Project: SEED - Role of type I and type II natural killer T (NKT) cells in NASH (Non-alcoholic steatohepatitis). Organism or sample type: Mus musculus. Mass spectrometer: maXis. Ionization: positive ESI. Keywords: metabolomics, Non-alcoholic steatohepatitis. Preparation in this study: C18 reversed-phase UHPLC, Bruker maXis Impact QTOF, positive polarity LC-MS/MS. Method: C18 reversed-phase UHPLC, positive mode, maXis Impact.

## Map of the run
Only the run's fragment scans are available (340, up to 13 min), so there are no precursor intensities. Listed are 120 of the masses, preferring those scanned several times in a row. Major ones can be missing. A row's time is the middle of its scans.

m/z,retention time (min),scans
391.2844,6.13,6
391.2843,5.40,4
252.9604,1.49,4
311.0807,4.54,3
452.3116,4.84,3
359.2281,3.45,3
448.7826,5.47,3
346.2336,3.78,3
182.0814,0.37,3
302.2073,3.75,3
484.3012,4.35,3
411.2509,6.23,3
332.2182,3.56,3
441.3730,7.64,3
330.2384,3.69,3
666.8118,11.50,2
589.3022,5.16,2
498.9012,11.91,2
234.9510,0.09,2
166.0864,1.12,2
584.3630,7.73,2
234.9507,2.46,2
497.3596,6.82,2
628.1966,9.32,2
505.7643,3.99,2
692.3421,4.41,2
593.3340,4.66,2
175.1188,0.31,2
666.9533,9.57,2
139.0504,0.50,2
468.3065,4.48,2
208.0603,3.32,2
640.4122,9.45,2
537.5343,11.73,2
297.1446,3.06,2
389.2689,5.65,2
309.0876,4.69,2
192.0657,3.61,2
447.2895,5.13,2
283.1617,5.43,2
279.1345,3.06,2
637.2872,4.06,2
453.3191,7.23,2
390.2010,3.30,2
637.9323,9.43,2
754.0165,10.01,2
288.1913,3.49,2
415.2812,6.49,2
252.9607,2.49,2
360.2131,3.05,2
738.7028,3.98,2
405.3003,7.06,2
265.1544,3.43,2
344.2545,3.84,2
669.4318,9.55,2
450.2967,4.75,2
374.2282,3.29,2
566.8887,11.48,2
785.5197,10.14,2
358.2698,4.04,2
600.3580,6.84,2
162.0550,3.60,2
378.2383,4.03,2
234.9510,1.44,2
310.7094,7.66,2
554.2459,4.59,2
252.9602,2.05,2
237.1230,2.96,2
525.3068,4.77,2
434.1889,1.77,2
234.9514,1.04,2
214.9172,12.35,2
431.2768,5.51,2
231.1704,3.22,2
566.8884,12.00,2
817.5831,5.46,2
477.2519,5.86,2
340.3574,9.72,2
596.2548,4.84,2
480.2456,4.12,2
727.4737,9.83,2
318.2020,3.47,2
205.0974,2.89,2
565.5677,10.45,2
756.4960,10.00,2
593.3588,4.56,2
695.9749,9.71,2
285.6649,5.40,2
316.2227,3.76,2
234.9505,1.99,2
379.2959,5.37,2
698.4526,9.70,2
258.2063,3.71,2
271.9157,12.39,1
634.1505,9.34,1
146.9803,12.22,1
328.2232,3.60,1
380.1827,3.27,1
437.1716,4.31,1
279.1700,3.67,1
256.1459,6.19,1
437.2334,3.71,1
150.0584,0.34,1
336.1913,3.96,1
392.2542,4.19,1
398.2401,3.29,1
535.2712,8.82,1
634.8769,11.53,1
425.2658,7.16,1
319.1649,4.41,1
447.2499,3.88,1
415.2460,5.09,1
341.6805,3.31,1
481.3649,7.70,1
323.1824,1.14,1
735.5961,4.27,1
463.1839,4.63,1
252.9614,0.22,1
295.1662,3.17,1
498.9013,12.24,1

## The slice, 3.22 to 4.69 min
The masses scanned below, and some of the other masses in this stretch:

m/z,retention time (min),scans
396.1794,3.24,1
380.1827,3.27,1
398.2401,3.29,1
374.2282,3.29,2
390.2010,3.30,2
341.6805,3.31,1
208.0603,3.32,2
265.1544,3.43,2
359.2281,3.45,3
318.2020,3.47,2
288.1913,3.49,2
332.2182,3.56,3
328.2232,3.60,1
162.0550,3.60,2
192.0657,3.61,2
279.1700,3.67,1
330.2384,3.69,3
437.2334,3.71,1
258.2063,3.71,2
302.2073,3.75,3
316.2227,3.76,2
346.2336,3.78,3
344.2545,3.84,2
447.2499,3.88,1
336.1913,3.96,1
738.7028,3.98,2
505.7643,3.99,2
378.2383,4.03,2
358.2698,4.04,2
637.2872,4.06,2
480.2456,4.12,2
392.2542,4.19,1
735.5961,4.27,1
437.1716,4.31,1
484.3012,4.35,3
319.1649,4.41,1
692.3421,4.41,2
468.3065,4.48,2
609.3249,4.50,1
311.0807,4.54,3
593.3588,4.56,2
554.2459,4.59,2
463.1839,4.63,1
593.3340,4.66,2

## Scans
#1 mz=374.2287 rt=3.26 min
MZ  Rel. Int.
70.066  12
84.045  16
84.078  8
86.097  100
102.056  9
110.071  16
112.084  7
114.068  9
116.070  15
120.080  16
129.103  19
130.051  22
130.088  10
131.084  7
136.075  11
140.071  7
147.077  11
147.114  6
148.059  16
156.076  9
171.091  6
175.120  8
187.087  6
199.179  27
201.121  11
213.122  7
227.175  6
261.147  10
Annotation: Tentatively Leu-Ile-Glu, CCC(C)C(NC(=O)C(N)CC(C)C)C(=O)NC(CCC(=O)O)C(=O)O or a related isomer (C17H31N3O6, [M+H]+). Confidence 0.51.
Assigned peaks:
  70.066 C4H8N+
  84.045 C4H6NO+
  86.097 C5H12N+
  110.071 C5H8N3+
  116.070 C5H10NO2+
  120.080 C8H10N+
  129.103 C6H13N2O+
  136.075 C8H10NO+
  140.071 C7H10NO2+
  147.077 C5H11N2O3+
  171.091 C11H11N2+
  187.087 C11H11N2O+
  227.175 C12H23N2O2+
  261.147 C14H19N3O2+•

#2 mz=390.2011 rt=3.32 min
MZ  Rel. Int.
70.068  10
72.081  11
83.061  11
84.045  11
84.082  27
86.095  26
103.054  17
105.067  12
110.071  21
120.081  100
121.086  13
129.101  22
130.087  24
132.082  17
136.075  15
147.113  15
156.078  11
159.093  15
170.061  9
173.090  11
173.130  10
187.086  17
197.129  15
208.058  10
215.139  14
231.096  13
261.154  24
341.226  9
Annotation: Fragments with one fitting formula: 147.113 C6H15N2O2+, 120.081 C8H10N+, 110.071 C5H8N3+, 103.054 C8H7+, 84.045 C4H6NO+, 83.061 C4H7N2+.

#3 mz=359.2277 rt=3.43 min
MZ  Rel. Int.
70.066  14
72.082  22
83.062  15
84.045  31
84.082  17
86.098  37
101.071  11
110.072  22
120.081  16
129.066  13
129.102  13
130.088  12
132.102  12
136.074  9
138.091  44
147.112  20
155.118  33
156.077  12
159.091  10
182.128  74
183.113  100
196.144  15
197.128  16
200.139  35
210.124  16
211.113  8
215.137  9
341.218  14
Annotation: Tentatively Gln-Val-Leu, CC(C)CC(NC(=O)C(NC(=O)C(N)CCC(N)=O)C(C)C)C(=O)O or a related isomer (C16H30N4O5, [M+H]+). Confidence 0.51.
Chance of each structure for C16H30N4O5 [M+H]+:
  Gln-Val-Leu, CC(C)CC(NC(=O)C(NC(=O)C(N)CCC(N)=O)C(C)C)C(=O)O 0.37
  Gln-Val-Ile, CCC(C)C(NC(=O)C(NC(=O)C(N)CCC(N)=O)C(C)C)C(=O)O 0.11
  none of these 0.52
Assigned peaks:
  70.066 C4H8N+
  72.082 C4H10N+
  84.045 C4H6NO+
  84.082 C5H10N+
  101.071 C4H9N2O+
  110.072 C5H8N3+
  120.081 C8H10N+
  129.066 C5H9N2O2+
  129.102 C6H13N2O+
  132.102 C6H14NO2+
  138.091 C8H12NO+
  147.112 C6H15N2O2+
  155.118 C8H15N2O+
  156.077 C6H10N3O2+
  182.128 C9H16N3O+
  183.113 C9H15N2O2+
  197.128 C10H17N2O2+
  200.139 C9H18N3O2+
  210.124 C10H16N3O2+
  341.218 C16H29N4O4+ (loss of H2O)

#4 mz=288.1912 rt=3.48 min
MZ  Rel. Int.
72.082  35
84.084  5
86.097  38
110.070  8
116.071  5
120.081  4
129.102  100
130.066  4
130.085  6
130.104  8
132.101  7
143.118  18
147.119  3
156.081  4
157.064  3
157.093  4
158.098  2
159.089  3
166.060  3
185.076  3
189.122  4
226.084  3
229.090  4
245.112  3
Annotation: Ion C13H26N3O4+, likely [M+H]+ of C13H25N3O4; structure open. This scan alone may not settle the call. Confidence 0.84.
Chance of each structure for C13H25N3O4 [M+H]+:
  Gly-Val-Ile, CCC(C)C(NC(=O)C(NC(=O)CN)C(C)C)C(=O)O 0.08
  Gly-Val-Leu, CC(C)CC(NC(=O)C(NC(=O)CN)C(C)C)C(=O)O 0.05
  none of these 0.87
Assigned peaks:
  86.097 C5H12N+
  116.071 C5H10NO2+
  129.102 C6H13N2O+
  143.118 C7H15N2O+

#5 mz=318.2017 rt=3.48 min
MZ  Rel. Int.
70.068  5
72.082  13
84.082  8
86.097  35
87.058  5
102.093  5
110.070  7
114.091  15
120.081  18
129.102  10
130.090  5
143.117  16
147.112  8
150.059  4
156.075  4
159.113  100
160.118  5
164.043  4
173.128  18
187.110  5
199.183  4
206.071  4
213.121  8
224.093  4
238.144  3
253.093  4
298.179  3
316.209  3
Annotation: Fragments with one fitting formula: 173.128 C8H17N2O2+, 159.113 C7H15N2O2+, 129.102 C6H13N2O+, 120.081 C8H10N+, 114.091 C6H12NO+.

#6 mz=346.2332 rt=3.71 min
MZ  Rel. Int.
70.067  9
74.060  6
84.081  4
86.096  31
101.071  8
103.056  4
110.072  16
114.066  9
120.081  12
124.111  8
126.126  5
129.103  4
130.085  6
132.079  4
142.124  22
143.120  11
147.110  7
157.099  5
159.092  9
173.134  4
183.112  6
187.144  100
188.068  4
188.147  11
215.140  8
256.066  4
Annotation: Ion C16H32N3O5+, likely [M+H]+ of C16H31N3O5; structure open. Confidence 0.95. Likely class: Polypeptides.
Chance of each structure for C16H31N3O5 [M+H]+:
  Thr-Ile-Leu, CCC(C)C(NC(=O)C(N)C(C)O)C(=O)NC(CC(C)C)C(=O)O 0.10
  Thr-Ile-Ile, CCC(C)C(NC(=O)C(NC(=O)C(N)C(C)O)C(C)CC)C(=O)O 0.08
  Thr-Leu-Ile, CCC(C)C(NC(=O)C(CC(C)C)NC(=O)C(N)C(C)O)C(=O)O 0.05
  Thr-Leu-Leu, CC(C)CC(NC(=O)C(CC(C)C)NC(=O)C(N)C(C)O)C(=O)O 0.04
  none of these 0.73
Assigned peaks:
  74.060 C3H8NO+
  84.081 C5H10N+
  86.096 C5H12N+
  101.071 C4H9N2O+
  110.072 C5H8N3+
  114.066 C4H8N3O+
  120.081 C8H10N+
  124.111 C8H14N+
  142.124 C8H16NO+
  159.092 C10H11N2+
  183.112 C9H15N2O2+
  187.144 C9H19N2O2+
  215.140 C10H19N2O3+

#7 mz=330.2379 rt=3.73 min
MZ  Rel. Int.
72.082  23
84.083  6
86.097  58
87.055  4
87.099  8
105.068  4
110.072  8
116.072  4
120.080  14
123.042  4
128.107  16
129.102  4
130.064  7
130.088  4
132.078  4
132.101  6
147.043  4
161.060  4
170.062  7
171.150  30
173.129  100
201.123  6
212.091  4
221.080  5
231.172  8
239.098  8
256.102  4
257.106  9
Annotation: Ion C16H32N3O4+, likely [M+H]+ of C16H31N3O4; structure open. This scan alone may not settle the call. Confidence 0.75.
Chance of each structure for C16H31N3O4 [M+H]+:
  Val-Val-Ile, CCC(C)C(NC(=O)C(NC(=O)C(N)C(C)C)C(C)C)C(=O)O 0.21
  Val-Val-Leu, CC(C)CC(NC(=O)C(NC(=O)C(N)C(C)C)C(C)C)C(=O)O 0.07
  none of these 0.72
Assigned peaks:
  86.097 C5H12N+
  110.072 C5H8N3+
  116.072 C5H10NO2+
  120.080 C8H10N+
  128.107 C7H14NO+
  129.102 C6H13N2O+
  130.064 C9H8N+
  132.101 C6H14NO2+
  171.150 C9H19N2O+
  173.129 C8H17N2O2+
  201.123 C9H17N2O3+

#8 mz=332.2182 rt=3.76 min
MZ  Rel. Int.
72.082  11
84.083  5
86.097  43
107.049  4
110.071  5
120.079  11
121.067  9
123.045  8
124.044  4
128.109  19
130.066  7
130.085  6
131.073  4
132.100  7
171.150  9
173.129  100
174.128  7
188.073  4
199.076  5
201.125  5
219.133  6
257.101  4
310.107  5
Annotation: Ion C15H30N3O5+, likely [M+H]+ of C15H29N3O5; structure open. Confidence 0.91.
Chance of each structure for C15H29N3O5 [M+H]+:
  Ser-Ile-Ile, CCC(C)C(NC(=O)C(NC(=O)C(N)CO)C(C)CC)C(=O)O 0.16
  Ser-Ile-Leu, CCC(C)C(NC(=O)C(N)CO)C(=O)NC(CC(C)C)C(=O)O 0.10
  Ser-Leu-Leu, CC(C)CC(NC(=O)C(CC(C)C)NC(=O)C(N)CO)C(=O)O 0.04
  Ser-Leu-Ile, CCC(C)C(NC(=O)C(CC(C)C)NC(=O)C(N)CO)C(=O)O 0.04
  none of these 0.66
Assigned peaks:
  72.082 C4H10N+
  86.097 C5H12N+
  107.049 C7H7O+
  110.071 C5H8N3+
  123.045 C7H7O2+
  130.066 C9H8N+
  130.085 C6H12NO2+
  171.150 C9H19N2O+
  173.129 C8H17N2O2+
  174.128 C12H16N+
  219.133 C9H19N2O4+

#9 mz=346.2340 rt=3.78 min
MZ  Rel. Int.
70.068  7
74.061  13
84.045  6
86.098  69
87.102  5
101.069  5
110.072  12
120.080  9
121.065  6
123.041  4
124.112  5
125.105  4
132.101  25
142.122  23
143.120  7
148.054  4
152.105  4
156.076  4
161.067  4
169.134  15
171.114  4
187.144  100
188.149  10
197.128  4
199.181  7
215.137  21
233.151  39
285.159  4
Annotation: Tentatively Thr-Leu-Ile, CCC(C)C(NC(=O)C(CC(C)C)NC(=O)C(N)C(C)O)C(=O)O or a related isomer (C16H31N3O5, [M+H]+).

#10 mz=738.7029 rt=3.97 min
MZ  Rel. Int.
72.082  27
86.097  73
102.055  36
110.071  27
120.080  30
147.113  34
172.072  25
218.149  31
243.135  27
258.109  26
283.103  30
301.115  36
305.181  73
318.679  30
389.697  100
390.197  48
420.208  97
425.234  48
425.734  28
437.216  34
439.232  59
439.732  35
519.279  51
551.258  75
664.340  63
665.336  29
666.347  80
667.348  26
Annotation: Fragments with one fitting formula: 172.072 C6H10N3O3+, 147.113 C6H15N2O2+, 110.071 C5H8N3+, 102.055 C4H8NO2+.

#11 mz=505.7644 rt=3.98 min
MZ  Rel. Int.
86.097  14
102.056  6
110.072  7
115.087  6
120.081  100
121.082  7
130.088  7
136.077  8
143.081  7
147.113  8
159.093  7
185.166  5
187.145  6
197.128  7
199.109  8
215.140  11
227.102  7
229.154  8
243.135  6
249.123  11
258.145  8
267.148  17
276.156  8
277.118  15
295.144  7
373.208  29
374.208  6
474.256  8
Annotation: Fragments with one fitting formula: 147.113 C6H15N2O2+, 143.081 C6H11N2O2+, 120.081 C8H10N+, 110.072 C5H8N3+, 86.097 C5H12N+.

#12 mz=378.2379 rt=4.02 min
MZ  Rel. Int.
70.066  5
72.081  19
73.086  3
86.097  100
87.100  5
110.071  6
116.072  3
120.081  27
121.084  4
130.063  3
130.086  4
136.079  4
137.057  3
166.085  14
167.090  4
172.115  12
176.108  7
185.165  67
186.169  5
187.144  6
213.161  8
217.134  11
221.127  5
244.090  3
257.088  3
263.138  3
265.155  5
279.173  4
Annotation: Ion C20H32N3O4+, likely [M+H]+ of C20H31N3O4; structure open. Confidence 0.96.
Chance of each structure for C20H31N3O4 [M+H]+:
  Val-Leu-Phe, CC(C)CC(NC(=O)C(N)C(C)C)C(=O)NC(Cc1ccccc1)C(=O)O 0.19
  Val-Ile-Phe, CCC(C)C(NC(=O)C(N)C(C)C)C(=O)NC(Cc1ccccc1)C(=O)O 0.08
  none of these 0.73
Assigned peaks:
  70.066 C4H8N+
  72.081 C4H10N+
  86.097 C5H12N+
  110.071 C5H8N3+
  120.081 C8H10N+
  166.085 C9H12NO2+
  176.108 C11H14NO+
  185.165 C10H21N2O+
  187.144 C9H19N2O2+
  217.134 C13H17N2O+
  265.155 C14H21N2O3+

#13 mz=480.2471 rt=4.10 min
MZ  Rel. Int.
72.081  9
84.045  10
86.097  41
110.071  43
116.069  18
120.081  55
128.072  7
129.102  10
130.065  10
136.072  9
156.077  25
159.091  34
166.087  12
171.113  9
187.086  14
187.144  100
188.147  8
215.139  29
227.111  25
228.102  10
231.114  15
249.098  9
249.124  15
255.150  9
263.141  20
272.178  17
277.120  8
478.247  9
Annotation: Fragments with one fitting formula: 171.113 C8H15N2O2+, 120.081 C8H10N+, 110.071 C5H8N3+, 72.081 C4H10N+.

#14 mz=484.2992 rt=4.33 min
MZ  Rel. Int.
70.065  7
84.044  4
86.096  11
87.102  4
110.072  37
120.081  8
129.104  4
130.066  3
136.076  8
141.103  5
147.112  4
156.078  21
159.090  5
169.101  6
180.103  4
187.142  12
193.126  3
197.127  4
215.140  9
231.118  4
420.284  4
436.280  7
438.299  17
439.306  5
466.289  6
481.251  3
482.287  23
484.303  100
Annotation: Precursor loses H2O to 466.289, CH2O2 + H2O to 420.284. Fragments with one fitting formula: 136.076 C8H10NO+, 120.081 C8H10N+, 110.072 C5H8N3+, 84.044 C4H6NO+, 70.065 C4H8N+.

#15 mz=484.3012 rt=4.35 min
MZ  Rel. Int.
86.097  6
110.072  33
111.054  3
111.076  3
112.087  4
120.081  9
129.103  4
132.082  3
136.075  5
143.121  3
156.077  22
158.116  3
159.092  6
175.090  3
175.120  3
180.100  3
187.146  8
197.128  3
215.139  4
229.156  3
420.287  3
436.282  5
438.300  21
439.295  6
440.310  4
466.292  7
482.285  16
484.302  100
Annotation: Precursor loses H2O to 466.292. Fragments with one fitting formula: 156.077 C6H10N3O2+, 120.081 C8H10N+, 112.087 C5H10N3+, 86.097 C5H12N+.

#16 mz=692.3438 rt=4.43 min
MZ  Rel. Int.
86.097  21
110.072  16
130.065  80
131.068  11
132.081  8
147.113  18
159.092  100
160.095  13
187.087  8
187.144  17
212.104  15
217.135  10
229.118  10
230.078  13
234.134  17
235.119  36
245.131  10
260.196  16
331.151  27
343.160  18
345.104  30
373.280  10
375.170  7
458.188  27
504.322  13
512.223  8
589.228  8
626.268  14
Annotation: Fragments with one fitting formula: 159.092 C10H11N2+, 147.113 C6H15N2O2+, 132.081 C9H10N+, 130.065 C9H8N+, 110.072 C5H8N3+.

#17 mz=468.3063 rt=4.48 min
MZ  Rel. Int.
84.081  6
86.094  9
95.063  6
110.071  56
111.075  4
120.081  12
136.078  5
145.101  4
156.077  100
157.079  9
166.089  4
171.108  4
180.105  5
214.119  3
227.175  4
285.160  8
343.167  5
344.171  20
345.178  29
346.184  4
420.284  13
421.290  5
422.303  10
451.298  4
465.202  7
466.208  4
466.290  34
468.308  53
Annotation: Ion C24H42N3O6+, likely [M+H]+ of C24H41N3O6; structure open. This scan alone may not settle the call. Confidence 0.81.
Chance of each structure for C24H41N3O6 [M+H]+:
  CCCCCCCCC1OOC(CCCCCCCC(=O)NC(Cc2cnc[nH]2)C(=O)O)O1 (in silico) 0.13
  none of these 0.87
Assigned peaks:
  84.081 C5H10N+
  110.071 C5H8N3+
  120.081 C8H10N+
  156.077 C6H10N3O2+
  468.308 precursor

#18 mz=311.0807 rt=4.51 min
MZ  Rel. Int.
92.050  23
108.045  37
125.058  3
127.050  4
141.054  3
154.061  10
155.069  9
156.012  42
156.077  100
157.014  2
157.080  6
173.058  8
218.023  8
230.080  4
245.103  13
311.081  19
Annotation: Likely Sulfadimethoxine, COc1cc(NS(=O)(=O)c2ccc(N)cc2)nc(OC)n1 (C12H14N4O4S, [M+H]+). Confidence 0.79. Likely class: Benzene and substituted derivatives.
Chance of each structure for C12H14N4O4S [M+H]+:
  Sulfadimethoxine, COc1cc(NS(=O)(=O)c2ccc(N)cc2)nc(OC)n1 0.79
  sulphamoprine, COc1cc(OC)nc(NS(=O)(=O)c2ccc(N)cc2)n1 0.09
  Sulfadoxine, COc1ncnc(NS(=O)(=O)c2ccc(N)cc2)c1OC 0.05
  none of these 0.07
Assigned peaks:
  92.050 C6H6N+ (piece *c1ccc(N)cc1)
  108.045 C6H6NO+
  127.050 C5H7N2O2+
  154.061 C6H8N3O2+ (piece *Nc1cc(OC)nc(OC)n1)
  156.012 C6H6NO2S+ (piece *S(=O)(=O)c1ccc(N)cc1)
  156.077 C6H10N3O2+ (piece *Nc1cc(OC)nc(OC)n1)
  218.023 C6H8N3O4S+ (piece *S(=O)(=O)Nc1cc(OC)nc(OC)n1)
  245.103 C12H13N4O2+ (loss of H2O2S)
  311.081 precursor

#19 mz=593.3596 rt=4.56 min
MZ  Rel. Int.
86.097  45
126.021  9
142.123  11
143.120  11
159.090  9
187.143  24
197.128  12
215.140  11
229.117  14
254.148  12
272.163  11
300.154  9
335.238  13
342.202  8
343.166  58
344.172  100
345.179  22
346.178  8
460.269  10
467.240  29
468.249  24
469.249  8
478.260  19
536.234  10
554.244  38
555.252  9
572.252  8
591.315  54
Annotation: Fragments with one fitting formula: 142.123 C8H16NO+, 86.097 C5H12N+.

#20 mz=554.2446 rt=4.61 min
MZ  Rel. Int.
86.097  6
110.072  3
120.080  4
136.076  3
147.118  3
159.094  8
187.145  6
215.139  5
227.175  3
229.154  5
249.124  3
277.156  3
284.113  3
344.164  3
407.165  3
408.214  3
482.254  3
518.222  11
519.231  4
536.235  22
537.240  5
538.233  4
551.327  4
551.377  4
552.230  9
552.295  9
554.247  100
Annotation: Precursor loses H2O to 536.235. Fragments with one fitting formula: 136.076 C8H10NO+, 110.072 C5H8N3+.

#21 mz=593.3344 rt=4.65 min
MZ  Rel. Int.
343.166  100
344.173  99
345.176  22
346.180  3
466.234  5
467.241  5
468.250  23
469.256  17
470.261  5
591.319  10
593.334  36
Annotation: Ion C33H45N4O6+, likely [M+H]+ of C33H44N4O6; structure open. Confidence 0.88. Likely class: Tetrapyrroles and derivatives.
Chance of each structure for C33H44N4O6 [M+H]+:
  CCC1=C(C)C(=O)NC1CC1=NC(=Cc2[nH]c(CC3NC(=O)C(CC)C3C)c(C)c2CCC(=O)O)C(CCC(=O)O)=C1C (in silico) 0.12
  CCC=C(C)C(Cc1[nH]c(C=C2N=C(CC3NC(=O)C(C)=C3CC)C(C)=C2CCC(=O)O)c(CCC(=O)O)c1C)NC=O 0.04
  none of these 0.84
Assigned peaks:
  343.166 C19H23N2O4+
  344.173 C19H24N2O4+•
  466.234 C26H32N3O5+
  468.250 C26H34N3O5+
  593.334 precursor

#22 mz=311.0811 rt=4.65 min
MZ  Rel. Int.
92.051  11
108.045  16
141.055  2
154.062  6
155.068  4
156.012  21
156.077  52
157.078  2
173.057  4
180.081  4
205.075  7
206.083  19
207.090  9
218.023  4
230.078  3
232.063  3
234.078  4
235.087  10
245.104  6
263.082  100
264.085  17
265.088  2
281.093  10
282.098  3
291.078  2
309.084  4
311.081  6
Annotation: The ion is C12H15N4O4S+.

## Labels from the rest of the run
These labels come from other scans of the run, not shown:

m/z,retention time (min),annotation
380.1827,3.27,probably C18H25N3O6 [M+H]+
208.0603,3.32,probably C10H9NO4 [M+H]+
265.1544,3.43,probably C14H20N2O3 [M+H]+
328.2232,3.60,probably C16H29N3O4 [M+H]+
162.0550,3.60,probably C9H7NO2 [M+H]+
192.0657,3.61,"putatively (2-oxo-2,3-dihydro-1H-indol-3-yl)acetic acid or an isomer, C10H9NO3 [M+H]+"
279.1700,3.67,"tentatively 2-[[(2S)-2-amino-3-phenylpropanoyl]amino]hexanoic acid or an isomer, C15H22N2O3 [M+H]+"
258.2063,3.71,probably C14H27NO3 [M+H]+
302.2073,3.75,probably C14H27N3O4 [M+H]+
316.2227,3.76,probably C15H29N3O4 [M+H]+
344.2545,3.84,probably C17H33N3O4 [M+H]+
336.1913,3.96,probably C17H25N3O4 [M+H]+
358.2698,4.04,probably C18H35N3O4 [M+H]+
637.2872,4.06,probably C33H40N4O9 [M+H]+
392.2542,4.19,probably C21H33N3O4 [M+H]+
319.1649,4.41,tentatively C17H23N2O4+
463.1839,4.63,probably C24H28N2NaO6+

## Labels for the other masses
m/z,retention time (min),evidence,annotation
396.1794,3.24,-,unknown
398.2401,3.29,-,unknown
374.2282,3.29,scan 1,"tentatively Leu-Ile-Glu or an isomer, C17H31N3O6 [M+H]+"
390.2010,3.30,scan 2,unknown
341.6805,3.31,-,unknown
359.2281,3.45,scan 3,"tentatively Gln-Val-Leu or an isomer, C16H30N4O5 [M+H]+"
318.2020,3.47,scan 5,unknown
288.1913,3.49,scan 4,probably C13H25N3O4 [M+H]+
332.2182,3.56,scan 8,probably C15H29N3O5 [M+H]+
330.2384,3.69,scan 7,probably C16H31N3O4 [M+H]+
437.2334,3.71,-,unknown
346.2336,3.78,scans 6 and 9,"tentatively Thr-Leu-Ile or an isomer, C16H31N3O5 [M+H]+"
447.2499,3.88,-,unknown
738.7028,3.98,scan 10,unknown
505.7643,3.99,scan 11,unknown
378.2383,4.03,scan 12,probably C20H31N3O4 [M+H]+
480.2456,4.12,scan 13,unknown
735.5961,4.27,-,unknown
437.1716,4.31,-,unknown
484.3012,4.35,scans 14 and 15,unknown
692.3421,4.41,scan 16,unknown
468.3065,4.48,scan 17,probably C24H41N3O6 [M+H]+
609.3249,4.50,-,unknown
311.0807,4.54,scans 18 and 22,"likely Sulfadimethoxine, C12H14N4O4S [M+H]+, often an added standard"
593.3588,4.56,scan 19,unknown
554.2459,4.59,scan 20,unknown
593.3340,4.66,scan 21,probably C33H44N4O6 [M+H]+